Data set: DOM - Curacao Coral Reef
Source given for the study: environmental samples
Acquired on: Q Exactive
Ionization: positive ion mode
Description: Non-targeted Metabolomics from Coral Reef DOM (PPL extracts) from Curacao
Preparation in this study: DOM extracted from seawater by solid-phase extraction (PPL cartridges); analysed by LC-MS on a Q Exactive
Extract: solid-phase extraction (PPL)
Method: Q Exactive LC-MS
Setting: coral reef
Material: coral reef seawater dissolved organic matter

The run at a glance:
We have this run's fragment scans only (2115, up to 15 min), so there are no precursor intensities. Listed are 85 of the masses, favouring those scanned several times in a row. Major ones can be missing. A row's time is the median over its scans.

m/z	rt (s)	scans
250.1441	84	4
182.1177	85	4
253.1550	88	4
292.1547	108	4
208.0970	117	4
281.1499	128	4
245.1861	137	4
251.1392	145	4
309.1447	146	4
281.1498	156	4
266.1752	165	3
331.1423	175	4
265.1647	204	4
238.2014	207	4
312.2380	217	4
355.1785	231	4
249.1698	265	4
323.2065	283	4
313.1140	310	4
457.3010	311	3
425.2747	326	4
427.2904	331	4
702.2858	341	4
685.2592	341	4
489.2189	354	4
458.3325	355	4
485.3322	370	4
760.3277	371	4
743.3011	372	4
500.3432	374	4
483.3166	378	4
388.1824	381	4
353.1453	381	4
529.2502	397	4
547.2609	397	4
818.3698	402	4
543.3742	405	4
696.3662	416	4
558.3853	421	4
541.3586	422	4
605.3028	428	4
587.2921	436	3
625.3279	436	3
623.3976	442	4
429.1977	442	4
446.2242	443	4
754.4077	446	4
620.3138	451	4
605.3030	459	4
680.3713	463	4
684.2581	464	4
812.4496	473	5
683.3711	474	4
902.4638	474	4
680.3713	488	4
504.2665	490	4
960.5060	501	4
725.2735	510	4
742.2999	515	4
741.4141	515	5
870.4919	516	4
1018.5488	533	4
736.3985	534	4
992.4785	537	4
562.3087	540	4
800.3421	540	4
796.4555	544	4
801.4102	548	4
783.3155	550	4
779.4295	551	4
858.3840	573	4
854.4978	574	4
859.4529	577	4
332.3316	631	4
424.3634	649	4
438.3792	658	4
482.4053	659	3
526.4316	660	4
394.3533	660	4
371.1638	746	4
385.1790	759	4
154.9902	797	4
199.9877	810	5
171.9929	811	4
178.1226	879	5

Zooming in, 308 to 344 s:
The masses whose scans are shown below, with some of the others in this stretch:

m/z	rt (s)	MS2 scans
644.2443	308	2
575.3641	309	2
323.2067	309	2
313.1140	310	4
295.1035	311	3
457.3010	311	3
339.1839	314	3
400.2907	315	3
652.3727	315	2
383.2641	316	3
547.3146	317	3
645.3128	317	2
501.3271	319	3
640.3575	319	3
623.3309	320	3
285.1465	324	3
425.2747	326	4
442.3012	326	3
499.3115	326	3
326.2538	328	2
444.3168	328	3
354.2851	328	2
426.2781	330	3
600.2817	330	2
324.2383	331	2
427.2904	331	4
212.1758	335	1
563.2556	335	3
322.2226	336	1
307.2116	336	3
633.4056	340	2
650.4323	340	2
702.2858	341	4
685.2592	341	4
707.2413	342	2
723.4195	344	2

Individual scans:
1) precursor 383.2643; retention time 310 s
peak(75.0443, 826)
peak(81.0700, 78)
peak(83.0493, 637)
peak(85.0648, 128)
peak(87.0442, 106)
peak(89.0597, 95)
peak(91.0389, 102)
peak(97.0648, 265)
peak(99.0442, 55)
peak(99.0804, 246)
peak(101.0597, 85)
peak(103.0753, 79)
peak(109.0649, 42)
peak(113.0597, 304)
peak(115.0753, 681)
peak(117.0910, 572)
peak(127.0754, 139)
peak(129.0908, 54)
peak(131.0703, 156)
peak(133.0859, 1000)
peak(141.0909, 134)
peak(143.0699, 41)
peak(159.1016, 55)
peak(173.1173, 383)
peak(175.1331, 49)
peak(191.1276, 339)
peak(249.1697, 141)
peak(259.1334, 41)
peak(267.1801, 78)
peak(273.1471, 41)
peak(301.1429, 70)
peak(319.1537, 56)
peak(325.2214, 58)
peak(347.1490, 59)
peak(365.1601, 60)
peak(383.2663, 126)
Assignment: Likely formula C18H38O8 ([M+H]+, ion C18H39O8+). Class: Organooxygen compounds.
Peaks:
75.0443 C3H7O2+
81.0700 C6H9+
83.0493 C5H7O+
85.0648 C5H9O+
87.0442 C4H7O2+
89.0597 C4H9O2+
91.0389 C3H7O3+
97.0648 C6H9O+
99.0442 C5H7O2+
99.0804 C6H11O+
101.0597 C5H9O2+
103.0753 C5H11O2+
109.0649 C7H9O+
113.0597 C6H9O2+
115.0753 C6H11O2+
117.0910 C6H13O2+
127.0754 C7H11O2+
129.0908 C7H13O2+
131.0703 C6H11O3+
133.0859 C6H13O3+
141.0909 C8H13O2+
143.0699 C7H11O3+
159.1016 C8H15O3+
173.1173 C9H17O3+
175.1331 C9H19O3+
191.1276 C9H19O4+
249.1697 C12H25O5+
267.1801 C12H27O6+
325.2214 C15H33O7+ (loss of C3H6O)
383.2663 precursor

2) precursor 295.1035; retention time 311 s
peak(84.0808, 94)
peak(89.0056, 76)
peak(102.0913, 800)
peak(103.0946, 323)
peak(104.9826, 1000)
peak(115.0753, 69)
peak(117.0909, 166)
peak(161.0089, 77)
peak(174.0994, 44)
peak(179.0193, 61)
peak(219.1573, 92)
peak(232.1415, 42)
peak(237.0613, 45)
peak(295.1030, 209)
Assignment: Composition C12H23O4S2+; not identified further. Another ion of the same compound would help confirm this.
Peaks:
89.0056 C3H5OS+
104.9826 C3H5S2+
115.0753 C6H11O2+
117.0909 C6H13O2+
161.0089 C6H9OS2+
179.0193 C6H11O2S2+
237.0613 C9H17O3S2+ (loss of C3H6O)
295.1030 precursor

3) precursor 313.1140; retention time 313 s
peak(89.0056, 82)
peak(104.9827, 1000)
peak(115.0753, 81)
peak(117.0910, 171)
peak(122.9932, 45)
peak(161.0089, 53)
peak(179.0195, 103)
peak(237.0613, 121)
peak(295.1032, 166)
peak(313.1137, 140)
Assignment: Likely formula C12H24O5S2 ([M+H]+, ion C12H25O5S2+).
Peaks:
89.0056 C3H5OS+
115.0753 C6H11O2+
117.0910 C6H13O2+
122.9932 C3H7OS2+
161.0089 C6H9OS2+
179.0195 C6H11O2S2+
237.0613 C9H17O3S2+ (loss of C3H8O2)
295.1032 C12H23O4S2+ (loss of H2O)
313.1137 precursor

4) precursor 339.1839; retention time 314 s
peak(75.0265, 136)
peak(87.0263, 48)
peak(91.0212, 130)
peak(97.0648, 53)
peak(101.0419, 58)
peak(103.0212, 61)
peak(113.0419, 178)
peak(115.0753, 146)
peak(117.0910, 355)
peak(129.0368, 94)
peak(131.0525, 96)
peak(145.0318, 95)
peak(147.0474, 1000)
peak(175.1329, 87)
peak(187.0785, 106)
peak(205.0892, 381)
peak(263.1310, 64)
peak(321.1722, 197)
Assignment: Tentative composition C15H31O6S+. Another ion of the same compound would help confirm this.
Peaks:
75.0265 C3H7S+
87.0263 C4H7S+
91.0212 C3H7OS+
97.0648 C6H9O+
101.0419 C5H9S+
103.0212 C4H7OS+
113.0419 C6H9S+
115.0753 C6H11O2+
117.0910 C6H13O2+
129.0368 C6H9OS+
131.0525 C6H11OS+
145.0318 C6H9O2S+
147.0474 C6H11O2S+
175.1329 C9H19O3+
205.0892 C9H17O3S+
263.1310 C12H23O4S+ (loss of C3H8O2)
321.1722 C15H29O5S+ (loss of H2O)

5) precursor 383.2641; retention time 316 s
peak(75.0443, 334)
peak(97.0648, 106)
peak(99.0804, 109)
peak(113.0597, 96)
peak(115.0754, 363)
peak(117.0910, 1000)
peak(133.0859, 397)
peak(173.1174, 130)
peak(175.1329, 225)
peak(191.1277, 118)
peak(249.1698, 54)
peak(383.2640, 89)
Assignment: Likely formula C18H38O8 ([M+H]+, ion C18H39O8+). Class: Organooxygen compounds.
Peaks:
75.0443 C3H7O2+
97.0648 C6H9O+
99.0804 C6H11O+
113.0597 C6H9O2+
115.0754 C6H11O2+
117.0910 C6H13O2+
133.0859 C6H13O3+
173.1174 C9H17O3+
175.1329 C9H19O3+
191.1277 C9H19O4+
249.1698 C12H25O5+
383.2640 precursor

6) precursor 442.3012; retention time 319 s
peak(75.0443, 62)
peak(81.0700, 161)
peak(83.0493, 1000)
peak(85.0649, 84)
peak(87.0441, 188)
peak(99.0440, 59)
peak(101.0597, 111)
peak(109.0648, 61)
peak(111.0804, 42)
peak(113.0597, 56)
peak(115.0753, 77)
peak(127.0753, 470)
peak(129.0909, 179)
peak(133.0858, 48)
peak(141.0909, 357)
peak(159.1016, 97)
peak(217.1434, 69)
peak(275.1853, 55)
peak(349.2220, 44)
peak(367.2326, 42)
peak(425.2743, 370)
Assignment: Likely formula C20H40O9 ([M+NH4]+, ion C20H44NO9+).
Peaks:
75.0443 C3H7O2+
81.0700 C6H9+
83.0493 C5H7O+
85.0649 C5H9O+
87.0441 C4H7O2+
99.0440 C5H7O2+
101.0597 C5H9O2+
109.0648 C7H9O+
111.0804 C7H11O+
113.0597 C6H9O2+
115.0753 C6H11O2+
127.0753 C7H11O2+
129.0909 C7H13O2+
133.0858 C6H13O3+
141.0909 C8H13O2+
159.1016 C8H15O3+
217.1434 C11H21O4+
349.2220 C17H33O7+
367.2326 C17H35O8+ (loss of C3H9NO)
425.2743 C20H41O9+ (loss of NH3)

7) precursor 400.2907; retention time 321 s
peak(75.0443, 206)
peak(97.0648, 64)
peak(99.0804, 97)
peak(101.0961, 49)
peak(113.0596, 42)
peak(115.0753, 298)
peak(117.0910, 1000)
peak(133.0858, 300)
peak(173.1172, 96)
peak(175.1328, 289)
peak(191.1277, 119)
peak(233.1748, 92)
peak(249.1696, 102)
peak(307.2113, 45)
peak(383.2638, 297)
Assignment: Elutes with scan 1, and together they fit one molecule, C18H38O8, as [M+H]+ there and [M+NH4]+ here. The ion is then C18H42NO8+.
Peaks:
75.0443 C3H7O2+
97.0648 C6H9O+
99.0804 C6H11O+
101.0961 C6H13O+
113.0596 C6H9O2+
115.0753 C6H11O2+
117.0910 C6H13O2+
133.0858 C6H13O3+
173.1172 C9H17O3+
175.1328 C9H19O3+
191.1277 C9H19O4+
307.2113 C15H31O6+
383.2638 C18H39O8+ (loss of NH3)
Possible structures for C18H38O8 [M+NH4]+ (probability):
CC(CO)OCC(C)OCC(C)OCC(C)OCC(C)OCC(O)CO (in silico) (7%)
CC(O)COC(C)COC(C)COC(C)COC(C)COCC(O)CO (in silico) (4%)
not listed (89%)

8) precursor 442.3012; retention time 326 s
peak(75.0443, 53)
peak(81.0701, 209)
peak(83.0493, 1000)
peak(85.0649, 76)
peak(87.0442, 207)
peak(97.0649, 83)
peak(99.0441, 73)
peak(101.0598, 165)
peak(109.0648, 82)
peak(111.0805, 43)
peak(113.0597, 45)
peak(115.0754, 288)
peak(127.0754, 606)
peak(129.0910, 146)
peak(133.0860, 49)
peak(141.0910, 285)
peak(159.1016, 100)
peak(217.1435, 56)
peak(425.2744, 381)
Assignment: Likely formula C20H40O9 ([M+NH4]+, ion C20H44NO9+).
Peaks:
75.0443 C3H7O2+
81.0701 C6H9+
83.0493 C5H7O+
85.0649 C5H9O+
87.0442 C4H7O2+
97.0649 C6H9O+
99.0441 C5H7O2+
101.0598 C5H9O2+
109.0648 C7H9O+
111.0805 C7H11O+
113.0597 C6H9O2+
115.0754 C6H11O2+
127.0754 C7H11O2+
129.0910 C7H13O2+
133.0860 C6H13O3+
141.0910 C8H13O2+
159.1016 C8H15O3+
217.1435 C11H21O4+
425.2744 C20H41O9+ (loss of NH3)

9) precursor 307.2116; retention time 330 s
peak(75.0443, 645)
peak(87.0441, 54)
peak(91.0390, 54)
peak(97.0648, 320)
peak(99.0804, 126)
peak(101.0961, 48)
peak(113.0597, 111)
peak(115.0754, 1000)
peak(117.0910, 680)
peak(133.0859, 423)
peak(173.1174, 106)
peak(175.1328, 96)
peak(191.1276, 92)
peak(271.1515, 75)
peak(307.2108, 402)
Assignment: Composition C15H31O6+; not identified further.
Peaks:
75.0443 C3H7O2+
87.0441 C4H7O2+
91.0390 C3H7O3+
97.0648 C6H9O+
99.0804 C6H11O+
101.0961 C6H13O+
113.0597 C6H9O2+
115.0754 C6H11O2+
117.0910 C6H13O2+
133.0859 C6H13O3+
173.1174 C9H17O3+
175.1328 C9H19O3+
191.1276 C9H19O4+
307.2108 precursor

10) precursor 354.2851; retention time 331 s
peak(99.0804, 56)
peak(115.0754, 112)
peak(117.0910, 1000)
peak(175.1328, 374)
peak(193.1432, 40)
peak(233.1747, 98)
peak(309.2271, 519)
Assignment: Likely formula C17H36O6 ([M+NH4]+, ion C17H40NO6+). Class: Organooxygen compounds.
Peaks:
99.0804 C6H11O+
115.0754 C6H11O2+
117.0910 C6H13O2+
175.1328 C9H19O3+
193.1432 C9H21O4+
309.2271 C15H33O6+ (loss of C2H7N)
Possible structures for C17H36O6 [M+NH4]+ (probability):
CCOCC(C)OCC(C)OCC(C)OCC(C)OCC(C)O (43%)
CCOC(C)COC(C)COC(C)COC(C)COC(C)CO (11%)
CCOCCCOCCCOCCCOCCCOCCCO (in silico) (3%)
not listed (43%)

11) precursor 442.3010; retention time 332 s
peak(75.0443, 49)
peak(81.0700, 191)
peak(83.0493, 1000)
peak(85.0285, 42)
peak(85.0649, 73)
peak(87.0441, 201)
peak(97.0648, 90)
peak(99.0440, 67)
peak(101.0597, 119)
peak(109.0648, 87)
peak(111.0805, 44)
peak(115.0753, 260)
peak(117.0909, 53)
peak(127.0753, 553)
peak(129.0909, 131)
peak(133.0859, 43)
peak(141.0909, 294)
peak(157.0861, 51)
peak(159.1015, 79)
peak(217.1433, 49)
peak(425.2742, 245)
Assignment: Likely formula C20H40O9 ([M+NH4]+, ion C20H44NO9+).
Peaks:
75.0443 C3H7O2+
81.0700 C6H9+
83.0493 C5H7O+
85.0285 C4H5O2+
85.0649 C5H9O+
87.0441 C4H7O2+
97.0648 C6H9O+
99.0440 C5H7O2+
101.0597 C5H9O2+
109.0648 C7H9O+
111.0805 C7H11O+
115.0753 C6H11O2+
117.0909 C6H13O2+
127.0753 C7H11O2+
129.0909 C7H13O2+
133.0859 C6H13O3+
141.0909 C8H13O2+
157.0861 C8H13O3+
159.1015 C8H15O3+
217.1433 C11H21O4+
425.2742 C20H41O9+ (loss of NH3)

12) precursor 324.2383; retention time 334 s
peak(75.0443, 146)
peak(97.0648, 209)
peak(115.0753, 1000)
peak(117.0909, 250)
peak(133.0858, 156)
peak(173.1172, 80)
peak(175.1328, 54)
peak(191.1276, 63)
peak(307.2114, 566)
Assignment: Likely formula C15H30O6 ([M+NH4]+, ion C15H34NO6+).
Peaks:
75.0443 C3H7O2+
97.0648 C6H9O+
115.0753 C6H11O2+
117.0909 C6H13O2+
133.0858 C6H13O3+
173.1172 C9H17O3+
175.1328 C9H19O3+
191.1276 C9H19O4+
307.2114 C15H31O6+ (loss of NH3)

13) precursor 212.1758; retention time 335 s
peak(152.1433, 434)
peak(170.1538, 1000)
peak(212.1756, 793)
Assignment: Likely formula C11H21N3O ([M+H]+, ion C11H22N3O+).
Peaks:
152.1433 C10H18N+ (loss of CH4N2O)
170.1538 C10H20NO+ (loss of CH2N2)
212.1756 precursor

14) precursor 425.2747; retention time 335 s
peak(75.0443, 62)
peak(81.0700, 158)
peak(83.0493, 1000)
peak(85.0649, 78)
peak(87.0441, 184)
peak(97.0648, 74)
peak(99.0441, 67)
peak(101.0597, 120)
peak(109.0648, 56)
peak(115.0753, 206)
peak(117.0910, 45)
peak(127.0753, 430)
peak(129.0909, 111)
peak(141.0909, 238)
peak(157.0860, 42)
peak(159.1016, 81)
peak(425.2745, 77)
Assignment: This mass peaks at the same time as that of scan 6, and together they fit one molecule, C20H40O9, as [M+NH4]+ there and [M+H]+ here. That would make the ion C20H41O9+.
Peaks:
75.0443 C3H7O2+
81.0700 C6H9+
83.0493 C5H7O+
85.0649 C5H9O+
87.0441 C4H7O2+
97.0648 C6H9O+
99.0441 C5H7O2+
101.0597 C5H9O2+
109.0648 C7H9O+
115.0753 C6H11O2+
117.0910 C6H13O2+
127.0753 C7H11O2+
129.0909 C7H13O2+
141.0909 C8H13O2+
157.0860 C8H13O3+
159.1016 C8H15O3+
425.2745 precursor

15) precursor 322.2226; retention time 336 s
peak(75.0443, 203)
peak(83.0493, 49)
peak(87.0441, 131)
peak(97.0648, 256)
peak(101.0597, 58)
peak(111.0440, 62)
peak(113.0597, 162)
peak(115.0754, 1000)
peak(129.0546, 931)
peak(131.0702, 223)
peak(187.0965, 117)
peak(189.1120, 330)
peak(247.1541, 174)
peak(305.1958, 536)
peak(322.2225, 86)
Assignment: Likely formula C15H28O6 ([M+NH4]+, ion C15H32NO6+).
Peaks:
75.0443 C3H7O2+
83.0493 C5H7O+
87.0441 C4H7O2+
97.0648 C6H9O+
101.0597 C5H9O2+
111.0440 C6H7O2+
113.0597 C6H9O2+
115.0754 C6H11O2+
129.0546 C6H9O3+
131.0702 C6H11O3+
189.1120 C9H17O4+
247.1541 C12H23O5+ (loss of C3H9NO)
305.1958 C15H29O6+ (loss of NH3)
322.2225 precursor

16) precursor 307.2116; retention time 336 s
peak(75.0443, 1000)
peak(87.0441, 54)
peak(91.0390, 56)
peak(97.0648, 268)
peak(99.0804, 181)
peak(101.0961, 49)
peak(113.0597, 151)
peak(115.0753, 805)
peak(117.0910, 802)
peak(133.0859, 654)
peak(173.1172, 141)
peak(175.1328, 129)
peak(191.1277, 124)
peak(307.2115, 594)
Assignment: Comes out with scan 12, and together they fit one molecule, C15H30O6, as [M+NH4]+ there and [M+H]+ here. So this ion is probably C15H31O6+.
Peaks:
75.0443 C3H7O2+
87.0441 C4H7O2+
91.0390 C3H7O3+
97.0648 C6H9O+
99.0804 C6H11O+
101.0961 C6H13O+
113.0597 C6H9O2+
115.0753 C6H11O2+
117.0910 C6H13O2+
133.0859 C6H13O3+
173.1172 C9H17O3+
175.1328 C9H19O3+
191.1277 C9H19O4+
307.2115 precursor

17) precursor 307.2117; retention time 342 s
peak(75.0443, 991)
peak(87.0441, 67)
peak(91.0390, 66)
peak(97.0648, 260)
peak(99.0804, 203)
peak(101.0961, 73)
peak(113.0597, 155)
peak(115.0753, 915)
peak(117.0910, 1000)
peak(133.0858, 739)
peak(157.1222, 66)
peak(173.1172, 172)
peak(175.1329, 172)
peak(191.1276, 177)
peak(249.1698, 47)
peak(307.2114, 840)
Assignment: Appears at about the same time as scan 12, and together they fit one molecule, C15H30O6, as [M+NH4]+ there and [M+H]+ here. That would make the ion C15H31O6+.
Peaks:
75.0443 C3H7O2+
87.0441 C4H7O2+
91.0390 C3H7O3+
97.0648 C6H9O+
99.0804 C6H11O+
101.0961 C6H13O+
113.0597 C6H9O2+
115.0753 C6H11O2+
117.0910 C6H13O2+
133.0858 C6H13O3+
157.1222 C9H17O2+
173.1172 C9H17O3+
175.1329 C9H19O3+
191.1276 C9H19O4+
249.1698 C12H25O5+ (loss of C3H6O)
307.2114 precursor

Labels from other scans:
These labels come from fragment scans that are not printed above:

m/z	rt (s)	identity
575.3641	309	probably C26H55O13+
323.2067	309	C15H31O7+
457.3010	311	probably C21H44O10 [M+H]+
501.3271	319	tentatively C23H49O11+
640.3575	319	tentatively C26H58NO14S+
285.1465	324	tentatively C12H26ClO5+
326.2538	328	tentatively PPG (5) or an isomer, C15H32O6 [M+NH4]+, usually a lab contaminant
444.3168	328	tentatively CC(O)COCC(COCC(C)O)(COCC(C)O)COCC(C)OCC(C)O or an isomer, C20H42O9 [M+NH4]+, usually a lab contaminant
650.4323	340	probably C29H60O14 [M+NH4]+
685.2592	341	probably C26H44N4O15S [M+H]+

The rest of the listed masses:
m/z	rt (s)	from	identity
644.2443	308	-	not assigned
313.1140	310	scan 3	probably C12H24O5S2 [M+H]+
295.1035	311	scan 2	probably C12H23O4S2+
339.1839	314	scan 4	tentatively C15H31O6S+
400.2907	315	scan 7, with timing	probably [M+NH4]+ of the molecule that gives 383.2641 (C18H38O8)
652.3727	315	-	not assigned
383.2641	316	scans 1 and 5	probably C18H38O8 [M+H]+
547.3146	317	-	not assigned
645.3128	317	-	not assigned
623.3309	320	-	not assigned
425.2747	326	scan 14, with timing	probably [M+H]+ of the molecule that gives 442.3012 (C20H40O9)
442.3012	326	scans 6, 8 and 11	probably C20H40O9 [M+NH4]+
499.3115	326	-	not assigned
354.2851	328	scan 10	probably C17H36O6 [M+NH4]+
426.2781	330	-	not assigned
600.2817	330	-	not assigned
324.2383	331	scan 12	probably C15H30O6 [M+NH4]+
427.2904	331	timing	probably [M+H]+ of the molecule that gives 444.3168 (tentatively CC(O)COCC(COCC(C)O)(COCC(C)O)COCC(C)OCC(C)O or an isomer), usually a lab contaminant
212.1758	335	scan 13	probably C11H21N3O [M+H]+
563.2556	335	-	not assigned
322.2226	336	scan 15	probably C15H28O6 [M+NH4]+
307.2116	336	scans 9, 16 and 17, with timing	probably [M+H]+ of the molecule that gives 324.2383 (C15H30O6)
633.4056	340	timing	probably [M+H]+ of the molecule that gives 650.4323 (C29H60O14)
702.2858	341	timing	probably [M+NH4]+ of the molecule that gives 685.2592 (C26H44N4O15S)
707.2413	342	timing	probably [M+Na]+ of the molecule that gives 685.2592 (C26H44N4O15S)
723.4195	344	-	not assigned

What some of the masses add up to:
- At 316 s, 2 masses probably come from one molecule, C18H38O8: 383.2641 [M+H]+ and 400.2907 [M+NH4]+.
- At 326 s, 2 masses probably come from one molecule, C20H40O9: 442.3012 [M+NH4]+ and 425.2747 [M+H]+.
- At 328 s, 2 masses probably come from one molecule, tentatively CC(O)COCC(COCC(C)O)(COCC(C)O)COCC(C)OCC(C)O or an isomer (C20H42O9), usually a lab contaminant: 444.3168 [M+NH4]+ and 427.2904 [M+H]+.
- At 331 s, 2 masses probably come from one molecule, C15H30O6: 324.2383 [M+NH4]+ and 307.2116 [M+H]+.
- At 340 s, 2 masses probably come from one molecule, C29H60O14: 650.4323 [M+NH4]+ and 633.4056 [M+H]+.
- At 341 s, 3 masses probably come from one molecule, C26H44N4O15S: 685.2592 [M+H]+, 707.2413 [M+Na]+ and 702.2858 [M+NH4]+.